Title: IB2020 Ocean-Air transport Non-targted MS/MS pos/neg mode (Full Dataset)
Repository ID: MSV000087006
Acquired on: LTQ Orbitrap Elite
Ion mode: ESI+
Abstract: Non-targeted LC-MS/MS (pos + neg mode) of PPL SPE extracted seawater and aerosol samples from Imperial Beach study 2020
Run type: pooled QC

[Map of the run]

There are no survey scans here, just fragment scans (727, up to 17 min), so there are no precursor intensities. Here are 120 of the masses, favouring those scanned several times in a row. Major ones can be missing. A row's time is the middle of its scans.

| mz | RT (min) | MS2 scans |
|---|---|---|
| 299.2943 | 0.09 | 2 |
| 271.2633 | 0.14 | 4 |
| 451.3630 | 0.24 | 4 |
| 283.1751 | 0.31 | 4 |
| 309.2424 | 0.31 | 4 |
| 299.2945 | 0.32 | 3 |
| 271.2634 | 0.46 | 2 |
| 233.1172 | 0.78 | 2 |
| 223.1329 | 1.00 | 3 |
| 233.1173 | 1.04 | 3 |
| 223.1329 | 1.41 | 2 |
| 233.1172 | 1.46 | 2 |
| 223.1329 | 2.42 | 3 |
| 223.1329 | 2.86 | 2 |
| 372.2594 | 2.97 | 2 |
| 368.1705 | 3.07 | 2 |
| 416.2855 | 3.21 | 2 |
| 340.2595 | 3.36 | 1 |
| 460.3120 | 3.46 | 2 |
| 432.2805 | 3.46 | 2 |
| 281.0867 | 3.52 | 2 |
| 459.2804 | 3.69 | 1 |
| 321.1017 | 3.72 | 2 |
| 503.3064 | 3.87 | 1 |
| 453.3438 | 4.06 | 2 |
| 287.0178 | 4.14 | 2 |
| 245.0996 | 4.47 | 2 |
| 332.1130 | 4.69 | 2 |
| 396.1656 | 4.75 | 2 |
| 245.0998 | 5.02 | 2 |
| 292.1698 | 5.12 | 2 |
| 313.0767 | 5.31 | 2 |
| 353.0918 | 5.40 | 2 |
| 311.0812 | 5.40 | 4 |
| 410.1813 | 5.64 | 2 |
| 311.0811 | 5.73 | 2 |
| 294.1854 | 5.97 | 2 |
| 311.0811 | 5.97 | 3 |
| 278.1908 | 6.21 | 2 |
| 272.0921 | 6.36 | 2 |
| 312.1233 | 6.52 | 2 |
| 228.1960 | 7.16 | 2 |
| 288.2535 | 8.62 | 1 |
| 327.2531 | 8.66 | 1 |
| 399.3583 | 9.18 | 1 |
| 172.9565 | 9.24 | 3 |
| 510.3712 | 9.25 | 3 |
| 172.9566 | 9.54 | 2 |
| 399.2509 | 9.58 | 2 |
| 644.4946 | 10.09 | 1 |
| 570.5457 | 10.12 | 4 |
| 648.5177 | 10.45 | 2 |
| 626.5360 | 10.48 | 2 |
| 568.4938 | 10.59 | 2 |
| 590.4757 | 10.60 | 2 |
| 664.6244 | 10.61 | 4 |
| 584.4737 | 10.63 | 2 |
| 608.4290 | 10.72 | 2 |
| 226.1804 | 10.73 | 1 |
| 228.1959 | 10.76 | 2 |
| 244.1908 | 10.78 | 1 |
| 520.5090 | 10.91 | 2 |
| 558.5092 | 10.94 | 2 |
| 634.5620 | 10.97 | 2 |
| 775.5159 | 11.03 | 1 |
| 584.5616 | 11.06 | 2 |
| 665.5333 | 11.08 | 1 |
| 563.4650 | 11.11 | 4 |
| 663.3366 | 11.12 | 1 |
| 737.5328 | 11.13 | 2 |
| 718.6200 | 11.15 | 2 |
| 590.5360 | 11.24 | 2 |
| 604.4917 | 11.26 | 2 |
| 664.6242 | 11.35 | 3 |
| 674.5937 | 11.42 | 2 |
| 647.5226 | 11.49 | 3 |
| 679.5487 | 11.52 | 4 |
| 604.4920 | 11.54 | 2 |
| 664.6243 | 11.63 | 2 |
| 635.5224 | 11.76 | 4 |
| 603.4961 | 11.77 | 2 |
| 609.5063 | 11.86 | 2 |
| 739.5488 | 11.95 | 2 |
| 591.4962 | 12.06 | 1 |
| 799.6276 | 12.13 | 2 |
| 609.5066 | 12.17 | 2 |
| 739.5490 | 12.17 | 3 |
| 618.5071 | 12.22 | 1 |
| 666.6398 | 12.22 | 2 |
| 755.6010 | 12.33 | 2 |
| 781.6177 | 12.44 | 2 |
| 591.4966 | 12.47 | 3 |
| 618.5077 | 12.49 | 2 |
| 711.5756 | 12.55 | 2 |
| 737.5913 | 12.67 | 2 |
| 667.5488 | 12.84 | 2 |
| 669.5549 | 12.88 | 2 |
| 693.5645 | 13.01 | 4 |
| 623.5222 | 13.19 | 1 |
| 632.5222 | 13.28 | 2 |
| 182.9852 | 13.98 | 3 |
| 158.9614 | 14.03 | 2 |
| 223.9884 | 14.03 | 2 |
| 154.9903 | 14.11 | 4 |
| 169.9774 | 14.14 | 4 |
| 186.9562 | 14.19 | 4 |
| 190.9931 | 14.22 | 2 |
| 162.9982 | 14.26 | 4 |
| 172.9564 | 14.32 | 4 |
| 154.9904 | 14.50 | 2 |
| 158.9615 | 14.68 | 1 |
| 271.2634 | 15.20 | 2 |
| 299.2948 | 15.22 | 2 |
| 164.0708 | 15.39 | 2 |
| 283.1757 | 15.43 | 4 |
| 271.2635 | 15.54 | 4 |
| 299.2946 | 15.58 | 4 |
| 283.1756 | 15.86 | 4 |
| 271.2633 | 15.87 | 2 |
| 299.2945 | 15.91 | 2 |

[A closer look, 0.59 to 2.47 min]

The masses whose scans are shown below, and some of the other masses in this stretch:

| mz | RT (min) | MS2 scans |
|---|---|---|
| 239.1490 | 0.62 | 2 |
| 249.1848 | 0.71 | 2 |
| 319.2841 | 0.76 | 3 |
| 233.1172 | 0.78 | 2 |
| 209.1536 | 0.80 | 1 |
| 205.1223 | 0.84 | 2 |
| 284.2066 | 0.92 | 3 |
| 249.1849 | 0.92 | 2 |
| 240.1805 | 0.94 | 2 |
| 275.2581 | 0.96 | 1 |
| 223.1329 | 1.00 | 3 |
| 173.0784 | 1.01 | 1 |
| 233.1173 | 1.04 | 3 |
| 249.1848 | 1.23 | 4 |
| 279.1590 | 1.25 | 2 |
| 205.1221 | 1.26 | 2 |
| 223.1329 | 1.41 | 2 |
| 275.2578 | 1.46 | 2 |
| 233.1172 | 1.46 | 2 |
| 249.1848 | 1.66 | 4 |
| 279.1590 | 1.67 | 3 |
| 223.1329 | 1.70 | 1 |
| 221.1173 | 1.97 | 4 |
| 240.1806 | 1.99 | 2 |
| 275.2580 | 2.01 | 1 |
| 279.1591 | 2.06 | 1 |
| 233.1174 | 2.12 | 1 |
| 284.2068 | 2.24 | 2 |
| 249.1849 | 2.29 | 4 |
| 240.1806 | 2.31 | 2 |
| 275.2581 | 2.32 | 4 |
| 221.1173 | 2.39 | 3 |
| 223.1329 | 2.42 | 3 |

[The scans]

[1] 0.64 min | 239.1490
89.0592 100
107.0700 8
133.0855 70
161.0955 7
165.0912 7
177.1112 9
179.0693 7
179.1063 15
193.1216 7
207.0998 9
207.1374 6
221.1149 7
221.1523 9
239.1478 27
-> Tentatively pentaethylene glycol, OCCOCCOCCOCCOCCO (C10H22O6, [M+H]+). (p = 0.57). Likely class: Organooxygen compounds.
Fragment ions: 89.0592: C4H9O2+; 107.0700: C4H11O3+; 133.0855: C6H13O3+; 177.1112: C8H17O4+ loss of C2H6O2; 239.1478: precursor
Candidates for C10H22O6 [M+H]+, with the chance of each: pentaethylene glycol, OCCOCCOCCOCCOCCO (57%); something else (43%)

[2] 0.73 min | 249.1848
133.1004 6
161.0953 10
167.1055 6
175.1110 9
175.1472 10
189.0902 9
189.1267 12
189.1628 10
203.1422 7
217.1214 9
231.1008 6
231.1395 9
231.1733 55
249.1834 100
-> Likely formula C16H24O2 ([M+H]+, ion C16H25O2+). (p = 0.76).
Fragment ions: 133.1004: C10H13+; 161.0953: C11H13O+ loss of C5H12O; 167.1055: C10H15O2+ loss of C6H10; 175.1110: C12H15O+ loss of C4H10O; 175.1472: C13H19+ loss of C3H6O2; 189.1267: C13H17O+ loss of C3H8O; 189.1628: C14H21+ loss of C2H4O2; 203.1422: C14H19O+ loss of C2H6O; 231.1733: C16H23O+ loss of H2O; 249.1834: precursor

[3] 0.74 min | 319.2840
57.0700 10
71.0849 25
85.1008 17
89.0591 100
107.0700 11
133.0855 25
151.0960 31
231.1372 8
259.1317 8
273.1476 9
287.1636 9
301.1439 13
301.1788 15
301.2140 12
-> Likely Triethylene Glycol Monododecyl Ether, CCCCCCCCCCCCOCCOCCOCCO or a close isomer (C18H38O4, [M+H]+). (p = 0.73). Likely class: Organooxygen compounds.
Fragment ions: 57.0700: C4H9+; 71.0849: C5H11+; 85.1008: C6H13+; 107.0700: C4H11O3+; 151.0960: C6H15O4+
Candidates for C18H38O4 [M+H]+, with the chance of each: Triethylene Glycol Monododecyl Ether, CCCCCCCCCCCCOCCOCCOCCO (30%); something else (70%)

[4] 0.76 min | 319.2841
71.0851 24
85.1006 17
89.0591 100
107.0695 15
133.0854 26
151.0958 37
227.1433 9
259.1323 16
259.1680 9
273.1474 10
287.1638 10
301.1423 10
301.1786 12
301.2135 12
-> Likely Triethylene Glycol Monododecyl Ether, CCCCCCCCCCCCOCCOCCOCCO or a close isomer (C18H38O4, [M+H]+). (p = 0.71). Likely class: Organooxygen compounds.
Fragment ions: 71.0851: C5H11+; 85.1006: C6H13+; 107.0695: C4H11O3+; 151.0958: C6H15O4+
Candidates for C18H38O4 [M+H]+, with the chance of each: Triethylene Glycol Monododecyl Ether, CCCCCCCCCCCCOCCOCCOCCO (29%); something else (71%)

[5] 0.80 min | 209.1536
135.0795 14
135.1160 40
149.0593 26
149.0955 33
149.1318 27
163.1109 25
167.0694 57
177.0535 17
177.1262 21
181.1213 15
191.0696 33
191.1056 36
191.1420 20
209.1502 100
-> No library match. Formula: undetermined. Neutral losses: H2O to 191.1420, CH4O to 177.1262, C2H6O to 163.1109, C2H4O2 to 149.1318. Fragments with one fitting formula: 163.1109 C11H15O+, 149.1318 C11H17+, 149.0955 C10H13O+, 135.1160 C10H15+, 135.0795 C9H11O+.

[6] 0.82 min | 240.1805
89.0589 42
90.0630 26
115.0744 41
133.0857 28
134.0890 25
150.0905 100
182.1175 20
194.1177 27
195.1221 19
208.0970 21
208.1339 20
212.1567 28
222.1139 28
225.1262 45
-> Ion formula C10H26NO5+; adduct and structure open. This scan alone may not settle the call.

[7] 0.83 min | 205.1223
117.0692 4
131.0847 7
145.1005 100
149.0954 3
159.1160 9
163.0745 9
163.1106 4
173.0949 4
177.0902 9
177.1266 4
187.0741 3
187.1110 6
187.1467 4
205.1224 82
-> Ion formula C13H17O2+; adduct and structure open. (p = 1.00).
Fragment ions: 131.0847: C10H11+ loss of C3H6O2; 145.1005: C11H13+ loss of C2H4O2; 159.1160: C12H15+ loss of CH2O2; 163.0745: C10H11O2+ loss of C3H6; 173.0949: C12H13O+ loss of CH4O; 177.0902: C11H13O2+ loss of C2H4; 187.1110: C13H15O+ loss of H2O; 205.1224: precursor

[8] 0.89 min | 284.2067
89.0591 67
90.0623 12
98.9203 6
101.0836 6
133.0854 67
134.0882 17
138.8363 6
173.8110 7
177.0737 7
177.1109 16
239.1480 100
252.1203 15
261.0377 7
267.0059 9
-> Likely formula C12H26O6 ([M+NH4]+, ion C12H30NO6+). This scan alone may not settle the call. (p = 0.86).
Fragment ions: 89.0591: C4H9O2+; 133.0854: C6H13O3+; 239.1480: C10H23O6+ loss of C2H7N
Candidates for C12H26O6 [M+NH4]+, with the chance of each: 3,6,9,12,15-Pentaoxaheptadecan-1-ol, CCOCCOCCOCCOCCOCCO (33%); something else (67%)

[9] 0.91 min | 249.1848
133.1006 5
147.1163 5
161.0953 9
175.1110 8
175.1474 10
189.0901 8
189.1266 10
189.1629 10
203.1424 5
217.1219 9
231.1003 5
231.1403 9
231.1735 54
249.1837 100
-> Likely formula C16H24O2 ([M+H]+, ion C16H25O2+). (p = 0.81).
Fragment ions: 133.1006: C10H13+; 147.1163: C11H15+; 161.0953: C11H13O+ loss of C5H12O; 175.1110: C12H15O+ loss of C4H10O; 175.1474: C13H19+ loss of C3H6O2; 189.1266: C13H17O+ loss of C3H8O; 189.1629: C14H21+ loss of C2H4O2; 203.1424: C14H19O+ loss of C2H6O; 231.1735: C16H23O+ loss of H2O; 249.1837: precursor
Candidates for C16H24O2 [M+H]+, with the chance of each: CC1=C2CC3CC(CO)C(C)C2(CC1=O)C3(C)C (5%); CCC12CCC3=C(C)C(=O)CCC3C1CCC2O (3%); C=C1CC2(C)CC3C(C(C)(C)O)CC(C)(C2=O)C13 (3%); something else (89%)

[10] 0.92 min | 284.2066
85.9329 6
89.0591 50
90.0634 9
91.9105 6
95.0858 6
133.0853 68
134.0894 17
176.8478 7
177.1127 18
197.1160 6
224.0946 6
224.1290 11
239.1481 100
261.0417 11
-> Ion formula probably C12H30NO6+. This scan alone may not settle the call. (p = 0.75).
Fragment ions: 89.0591: C4H9O2+; 95.0858: C7H11+; 133.0853: C6H13O3+; 239.1481: C10H23O6+ loss of C2H7N

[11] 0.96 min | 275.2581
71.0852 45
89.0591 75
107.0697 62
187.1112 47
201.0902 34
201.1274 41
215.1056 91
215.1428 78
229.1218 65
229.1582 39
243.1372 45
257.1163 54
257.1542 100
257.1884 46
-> Ion formula probably C16H35O3+. This spectrum alone may not be enough to confirm it.

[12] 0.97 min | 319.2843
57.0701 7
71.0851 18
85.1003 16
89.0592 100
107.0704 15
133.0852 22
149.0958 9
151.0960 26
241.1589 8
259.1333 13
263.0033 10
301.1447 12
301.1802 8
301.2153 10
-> Likely Triethylene Glycol Monododecyl Ether, CCCCCCCCCCCCOCCOCCOCCO or a close isomer (C18H38O4, [M+H]+). (p = 0.70). Likely class: Organooxygen compounds.
Fragment ions: 57.0701: C4H9+; 71.0851: C5H11+; 85.1003: C6H13+; 107.0704: C4H11O3+; 151.0960: C6H15O4+
Candidates for C18H38O4 [M+H]+, with the chance of each: Triethylene Glycol Monododecyl Ether, CCCCCCCCCCCCOCCOCCOCCO (29%); something else (71%)

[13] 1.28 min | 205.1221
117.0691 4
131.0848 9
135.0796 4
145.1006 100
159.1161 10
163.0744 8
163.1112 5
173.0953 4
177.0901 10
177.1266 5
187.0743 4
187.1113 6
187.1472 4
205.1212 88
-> Ion formula C13H17O2+; adduct and structure open. (p = 1.00).
Fragment ions: 117.0691: C9H9+ loss of C4H8O2; 131.0848: C10H11+ loss of C3H6O2; 145.1006: C11H13+ loss of C2H4O2; 159.1161: C12H15+ loss of CH2O2; 163.0744: C10H11O2+ loss of C3H6; 163.1112: C11H15O+ loss of C2H2O; 177.0901: C11H13O2+ loss of C2H4; 177.1266: C12H17O+ loss of CO; 187.1113: C13H15O+ loss of H2O; 205.1212: precursor

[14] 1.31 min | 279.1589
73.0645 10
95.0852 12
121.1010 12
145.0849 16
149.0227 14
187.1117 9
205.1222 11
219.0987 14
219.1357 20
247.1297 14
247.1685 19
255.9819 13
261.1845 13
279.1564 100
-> Ion formula C16H23O4+; adduct and structure open. (p = 0.99).
Fragment ions: 73.0645: C4H9O+; 95.0852: C7H11+; 121.1010: C9H13+; 145.0849: C7H13O3+; 149.0227: C8H5O3+; 187.1117: C13H15O+ loss of C3H8O3; 205.1222: C13H17O2+ loss of C3H6O2; 279.1564: precursor

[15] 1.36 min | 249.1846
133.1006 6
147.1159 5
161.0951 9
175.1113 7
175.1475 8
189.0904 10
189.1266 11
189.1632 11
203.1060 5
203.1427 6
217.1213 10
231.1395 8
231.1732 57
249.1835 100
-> Ion formula C16H25O2+; adduct and structure open. (p = 0.99).
Fragment ions: 133.1006: C10H13+; 147.1159: C11H15+; 161.0951: C11H13O+ loss of C5H12O; 175.1113: C12H15O+ loss of C4H10O; 175.1475: C13H19+ loss of C3H6O2; 189.1266: C13H17O+ loss of C3H8O; 189.1632: C14H21+ loss of C2H4O2; 203.1427: C14H19O+ loss of C2H6O; 231.1732: C16H23O+ loss of H2O; 249.1835: precursor

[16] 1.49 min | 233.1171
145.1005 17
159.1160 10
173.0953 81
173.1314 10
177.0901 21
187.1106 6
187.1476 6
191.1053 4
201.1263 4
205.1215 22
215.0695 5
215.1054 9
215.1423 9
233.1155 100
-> Ion formula C14H17O3+; adduct and structure open. (p = 1.00).
Fragment ions: 145.1005: C11H13+ loss of C3H4O3; 159.1160: C12H15+ loss of C2H2O3; 173.0953: C12H13O+ loss of C2H4O2; 177.0901: C11H13O2+ loss of C3H4O; 187.1106: C13H15O+ loss of CH2O2; 191.1053: C12H15O2+ loss of C2H2O; 205.1215: C13H17O2+ loss of CO; 215.1054: C14H15O2+ loss of H2O; 233.1155: precursor

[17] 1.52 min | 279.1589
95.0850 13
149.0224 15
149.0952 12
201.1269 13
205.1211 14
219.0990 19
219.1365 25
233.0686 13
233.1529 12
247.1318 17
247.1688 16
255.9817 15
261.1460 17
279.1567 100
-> Ion formula C16H23O4+; adduct and structure open. (p = 0.99).
Fragment ions: 95.0850: C7H11+; 149.0224: C8H5O3+; 149.0952: C10H13O+; 201.1269: C14H17O+ loss of C2H6O3; 205.1211: C13H17O2+ loss of C3H6O2; 219.1365: C14H19O2+ loss of C2H4O2; 233.1529: C15H21O2+ loss of CH2O2; 247.1318: C15H19O3+ loss of CH4O; 279.1567: precursor

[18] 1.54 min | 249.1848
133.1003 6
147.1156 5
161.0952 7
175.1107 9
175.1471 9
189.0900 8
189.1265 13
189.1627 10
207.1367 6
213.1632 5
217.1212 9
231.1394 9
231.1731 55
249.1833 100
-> Likely formula C16H24O2 ([M+H]+, ion C16H25O2+). (p = 0.81).
Fragment ions: 133.1003: C10H13+; 147.1156: C11H15+; 161.0952: C11H13O+ loss of C5H12O; 175.1107: C12H15O+ loss of C4H10O; 175.1471: C13H19+ loss of C3H6O2; 189.1265: C13H17O+ loss of C3H8O; 189.1627: C14H21+ loss of C2H4O2; 207.1367: C13H19O2+ loss of C3H6; 213.1632: C16H21+ loss of 2 H2O; 231.1731: C16H23O+ loss of H2O; 249.1833: precursor
Candidates for C16H24O2 [M+H]+, with the chance of each: CC1=C2CC3CC(CO)C(C)C2(CC1=O)C3(C)C (5%); CCC12CCC3=C(C)C(=O)CCC3C1CCC2O (3%); C=C1CC2(C)CC3C(C(C)(C)O)CC(C)(C2=O)C13 (3%); something else (89%)

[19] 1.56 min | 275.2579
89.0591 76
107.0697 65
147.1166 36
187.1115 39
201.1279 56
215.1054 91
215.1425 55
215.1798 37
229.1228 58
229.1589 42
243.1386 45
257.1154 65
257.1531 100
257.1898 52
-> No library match. Formula: undetermined. Fragments with one fitting formula: 107.0697 C4H11O3+, 89.0591 C4H9O2+.

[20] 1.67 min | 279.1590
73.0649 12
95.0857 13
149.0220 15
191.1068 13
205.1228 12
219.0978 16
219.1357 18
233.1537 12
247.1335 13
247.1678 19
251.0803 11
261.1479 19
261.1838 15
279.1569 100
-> Ion formula C16H23O4+; adduct and structure open.

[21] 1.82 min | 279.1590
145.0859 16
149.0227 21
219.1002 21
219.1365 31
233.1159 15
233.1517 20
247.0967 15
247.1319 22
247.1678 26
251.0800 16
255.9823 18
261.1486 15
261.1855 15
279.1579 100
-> Likely formula C16H22O4 ([M+H]+, ion C16H23O4+). (p = 0.85).
Fragment ions: 145.0859: C7H13O3+; 149.0227: C8H5O3+; 219.1002: C13H15O3+ loss of C3H8O; 219.1365: C14H19O2+ loss of C2H4O2; 233.1159: C14H17O3+ loss of C2H6O; 233.1517: C15H21O2+ loss of CH2O2; 247.1319: C15H19O3+ loss of CH4O; 279.1579: precursor
Candidates for C16H22O4 [M+H]+, with the chance of each: Dibutyl phthalate, CCCCOC(=O)c1ccccc1C(=O)OCCCC (15%); something else (85%)

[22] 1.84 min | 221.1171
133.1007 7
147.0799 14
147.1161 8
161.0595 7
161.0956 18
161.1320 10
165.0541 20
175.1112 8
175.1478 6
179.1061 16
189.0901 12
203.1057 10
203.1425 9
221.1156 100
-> Ion formula C13H17O3+; adduct and structure open. (p = 1.00).
Fragment ions: 133.1007: C10H13+ loss of C3H4O3; 147.0799: C10H11O+ loss of C3H6O2; 147.1161: C11H15+ loss of C2H2O3; 161.0595: C10H9O2+ loss of C3H8O; 161.0956: C11H13O+ loss of C2H4O2; 165.0541: C9H9O3+ loss of C4H8; 175.1112: C12H15O+ loss of CH2O2; 179.1061: C11H15O2+ loss of C2H2O; 189.0901: C12H13O2+ loss of CH4O; 203.1057: C13H15O2+ loss of H2O; 221.1156: precursor

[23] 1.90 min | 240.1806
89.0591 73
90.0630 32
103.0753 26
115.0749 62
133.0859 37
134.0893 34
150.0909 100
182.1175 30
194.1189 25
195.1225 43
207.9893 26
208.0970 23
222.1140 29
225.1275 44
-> Ion formula probably C10H26NO5+. This spectrum alone may not be enough to confirm it.

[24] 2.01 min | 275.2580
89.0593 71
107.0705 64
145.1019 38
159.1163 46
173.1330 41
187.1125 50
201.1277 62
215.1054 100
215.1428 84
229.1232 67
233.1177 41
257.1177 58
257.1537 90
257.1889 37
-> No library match. Formula: undetermined. Fragments with one fitting formula: 89.0593 C4H9O2+.

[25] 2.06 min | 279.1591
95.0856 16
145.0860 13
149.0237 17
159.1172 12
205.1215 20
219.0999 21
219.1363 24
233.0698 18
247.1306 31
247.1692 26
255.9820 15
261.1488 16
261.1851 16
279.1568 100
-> Ion formula C16H23O4+; adduct and structure open.

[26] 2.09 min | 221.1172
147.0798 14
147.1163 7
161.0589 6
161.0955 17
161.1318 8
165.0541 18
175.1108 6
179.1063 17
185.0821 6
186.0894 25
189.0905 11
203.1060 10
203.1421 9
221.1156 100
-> Ion formula C13H17O3+; adduct and structure open. (p = 1.00).
Fragment ions: 147.0798: C10H11O+ loss of C3H6O2; 147.1163: C11H15+ loss of C2H2O3; 161.0589: C10H9O2+ loss of C3H8O; 161.0955: C11H13O+ loss of C2H4O2; 165.0541: C9H9O3+ loss of C4H8; 175.1108: C12H15O+ loss of CH2O2; 179.1063: C11H15O2+ loss of C2H2O; 189.0905: C12H13O2+ loss of CH4O; 203.1060: C13H15O2+ loss of H2O; 221.1156: precursor
Candidates for C13H16O3 [M+H]+, with the chance of each: COC1=C(C)C(=O)C=C(CC=C(C)C)C1=O (8%); COC1=CC(=O)C(CC=C(C)C)=C(C)C1=O (6%); COC1=CC(=O)C2CC=C(C)CC2(C)C1=O (5%); something else (81%)

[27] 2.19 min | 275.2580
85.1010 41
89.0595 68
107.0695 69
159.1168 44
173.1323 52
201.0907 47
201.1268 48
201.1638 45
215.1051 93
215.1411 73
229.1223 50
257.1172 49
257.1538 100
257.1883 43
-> Ion formula probably C16H35O3+. This spectrum alone may not be enough to confirm it.

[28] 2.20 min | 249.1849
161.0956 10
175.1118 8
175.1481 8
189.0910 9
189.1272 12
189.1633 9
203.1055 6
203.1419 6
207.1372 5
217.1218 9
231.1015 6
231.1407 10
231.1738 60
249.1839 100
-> Likely formula C16H24O2 ([M+H]+, ion C16H25O2+). (p = 0.81).
Fragment ions: 161.0956: C11H13O+ loss of C5H12O; 175.1118: C12H15O+ loss of C4H10O; 175.1481: C13H19+ loss of C3H6O2; 189.1272: C13H17O+ loss of C3H8O; 189.1633: C14H21+ loss of C2H4O2; 203.1419: C14H19O+ loss of C2H6O; 207.1372: C13H19O2+ loss of C3H6; 231.1738: C16H23O+ loss of H2O; 249.1839: precursor
Candidates for C16H24O2 [M+H]+, with the chance of each: CC1=C2CC3CC(CO)C(C)C2(CC1=O)C3(C)C (5%); CCC12CCC3=C(C)C(=O)CCC3C1CCC2O (3%); C=C1CC2(C)CC3C(C(C)(C)O)CC(C)(C2=O)C13 (3%); something else (89%)

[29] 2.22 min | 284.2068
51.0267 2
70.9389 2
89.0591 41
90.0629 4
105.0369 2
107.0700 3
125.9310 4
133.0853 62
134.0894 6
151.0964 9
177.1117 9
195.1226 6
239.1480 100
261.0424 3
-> Likely formula C12H26O6 ([M+NH4]+, ion C12H30NO6+). (p = 0.92). Likely class: Organooxygen compounds.
Fragment ions: 89.0591: C4H9O2+; 133.0853: C6H13O3+; 151.0964: C6H15O4+; 195.1226: C8H19O5+ loss of C4H11NO; 239.1480: C10H23O6+ loss of C2H7N
Candidates for C12H26O6 [M+NH4]+, with the chance of each: 3,6,9,12,15-Pentaoxaheptadecan-1-ol, CCOCCOCCOCCOCCOCCO (52%); something else (48%)

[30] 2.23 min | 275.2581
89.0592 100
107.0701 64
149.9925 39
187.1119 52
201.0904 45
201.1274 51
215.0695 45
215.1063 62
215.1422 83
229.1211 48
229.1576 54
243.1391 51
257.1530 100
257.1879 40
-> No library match. Formula: undetermined. Fragments with one fitting formula: 107.0701 C4H11O3+, 89.0592 C4H9O2+.

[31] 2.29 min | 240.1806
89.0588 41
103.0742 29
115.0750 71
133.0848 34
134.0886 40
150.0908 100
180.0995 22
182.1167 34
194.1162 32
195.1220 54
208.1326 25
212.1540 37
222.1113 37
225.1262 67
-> Ion formula probably C10H26NO5+. This spectrum alone may not be enough to confirm it.

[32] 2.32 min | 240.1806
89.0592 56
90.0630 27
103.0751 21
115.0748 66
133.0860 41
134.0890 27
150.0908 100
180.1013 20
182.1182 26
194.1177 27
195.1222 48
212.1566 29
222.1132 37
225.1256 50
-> Ion formula probably C10H26NO5+. This spectrum alone may not be enough to confirm it.

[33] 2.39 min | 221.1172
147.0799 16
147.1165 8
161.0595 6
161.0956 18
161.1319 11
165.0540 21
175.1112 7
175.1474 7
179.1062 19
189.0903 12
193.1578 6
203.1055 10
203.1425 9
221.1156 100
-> Ion formula C13H17O3+; adduct and structure open. (p = 1.00).
Fragment ions: 147.0799: C10H11O+ loss of C3H6O2; 147.1165: C11H15+ loss of C2H2O3; 161.0595: C10H9O2+ loss of C3H8O; 161.0956: C11H13O+ loss of C2H4O2; 165.0540: C9H9O3+ loss of C4H8; 175.1112: C12H15O+ loss of CH2O2; 179.1062: C11H15O2+ loss of C2H2O; 189.0903: C12H13O2+ loss of CH4O; 203.1055: C13H15O2+ loss of H2O; 221.1156: precursor

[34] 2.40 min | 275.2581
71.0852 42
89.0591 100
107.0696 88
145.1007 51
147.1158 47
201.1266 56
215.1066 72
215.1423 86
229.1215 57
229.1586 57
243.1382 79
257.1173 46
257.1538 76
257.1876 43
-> Ion formula probably C16H35O3+.

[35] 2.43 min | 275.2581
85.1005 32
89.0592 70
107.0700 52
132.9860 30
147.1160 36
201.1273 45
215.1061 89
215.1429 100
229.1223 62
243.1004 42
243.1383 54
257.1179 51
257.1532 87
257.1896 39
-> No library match. Formula: undetermined. Fragments with one fitting formula: 107.0700 C4H11O3+, 89.0592 C4H9O2+, 85.1005 C6H13+.

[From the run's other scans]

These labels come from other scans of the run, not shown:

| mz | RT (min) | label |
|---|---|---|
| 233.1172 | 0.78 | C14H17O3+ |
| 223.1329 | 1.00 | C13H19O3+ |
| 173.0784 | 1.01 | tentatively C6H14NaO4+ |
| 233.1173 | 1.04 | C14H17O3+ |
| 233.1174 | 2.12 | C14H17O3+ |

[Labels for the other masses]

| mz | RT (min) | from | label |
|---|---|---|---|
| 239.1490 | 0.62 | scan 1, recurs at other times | tentatively pentaethylene glycol, C10H22O6 [M+H]+, usually a lab contaminant (perhaps background, or a peak's tail) |
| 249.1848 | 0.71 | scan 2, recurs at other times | probably C16H24O2 [M+H]+ (perhaps background, or a peak's tail) |
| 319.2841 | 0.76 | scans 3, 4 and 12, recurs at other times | likely Triethylene Glycol Monododecyl Ether or an isomer, C18H38O4 [M+H]+, usually a lab contaminant (perhaps background, or a peak's tail) |
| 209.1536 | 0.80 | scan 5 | no label |
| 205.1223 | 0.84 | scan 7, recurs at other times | C13H17O2+ (perhaps background, or a peak's tail) |
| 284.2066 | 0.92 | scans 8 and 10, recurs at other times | probably C12H26O6 [M+NH4]+ (perhaps background, or a peak's tail) |
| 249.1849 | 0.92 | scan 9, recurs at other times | probably C16H24O2 [M+H]+ (perhaps background, or a peak's tail) |
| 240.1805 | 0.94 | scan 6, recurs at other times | probably C10H26NO5+ (perhaps background, or a peak's tail) |
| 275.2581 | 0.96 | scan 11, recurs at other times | tentatively C16H35O3+ (perhaps background, or a peak's tail) |
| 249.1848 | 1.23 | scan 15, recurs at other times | C16H25O2+ (perhaps background, or a peak's tail) |
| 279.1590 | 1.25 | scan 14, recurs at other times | C16H23O4+ (perhaps background, or a peak's tail) |
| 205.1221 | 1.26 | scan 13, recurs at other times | C13H17O2+ (perhaps background, or a peak's tail) |
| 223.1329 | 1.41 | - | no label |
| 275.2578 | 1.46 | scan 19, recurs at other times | no label (perhaps background, or a peak's tail) |
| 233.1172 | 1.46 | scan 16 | C14H17O3+ |
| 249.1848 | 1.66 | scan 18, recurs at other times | probably C16H24O2 [M+H]+ (perhaps background, or a peak's tail) |
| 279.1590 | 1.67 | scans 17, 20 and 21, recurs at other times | probably C16H22O4 [M+H]+ (perhaps background, or a peak's tail) |
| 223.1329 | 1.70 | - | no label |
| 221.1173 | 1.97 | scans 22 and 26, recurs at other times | C13H17O3+ (perhaps background, or a peak's tail) |
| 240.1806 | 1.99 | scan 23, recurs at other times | tentatively C10H26NO5+ (perhaps background, or a peak's tail) |
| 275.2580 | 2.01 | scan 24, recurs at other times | no label (perhaps background, or a peak's tail) |
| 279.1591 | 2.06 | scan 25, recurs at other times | probably C16H23O4+ (perhaps background, or a peak's tail) |
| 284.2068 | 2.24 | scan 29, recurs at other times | probably C12H26O6 [M+NH4]+ (perhaps background, or a peak's tail) |
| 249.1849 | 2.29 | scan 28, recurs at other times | probably C16H24O2 [M+H]+ (perhaps background, or a peak's tail) |
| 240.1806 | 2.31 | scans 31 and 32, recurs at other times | tentatively C10H26NO5+ (perhaps background, or a peak's tail) |
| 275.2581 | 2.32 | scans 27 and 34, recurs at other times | tentatively C16H35O3+ (perhaps background, or a peak's tail) |
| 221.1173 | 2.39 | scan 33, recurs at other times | C13H17O3+ (perhaps background, or a peak's tail) |
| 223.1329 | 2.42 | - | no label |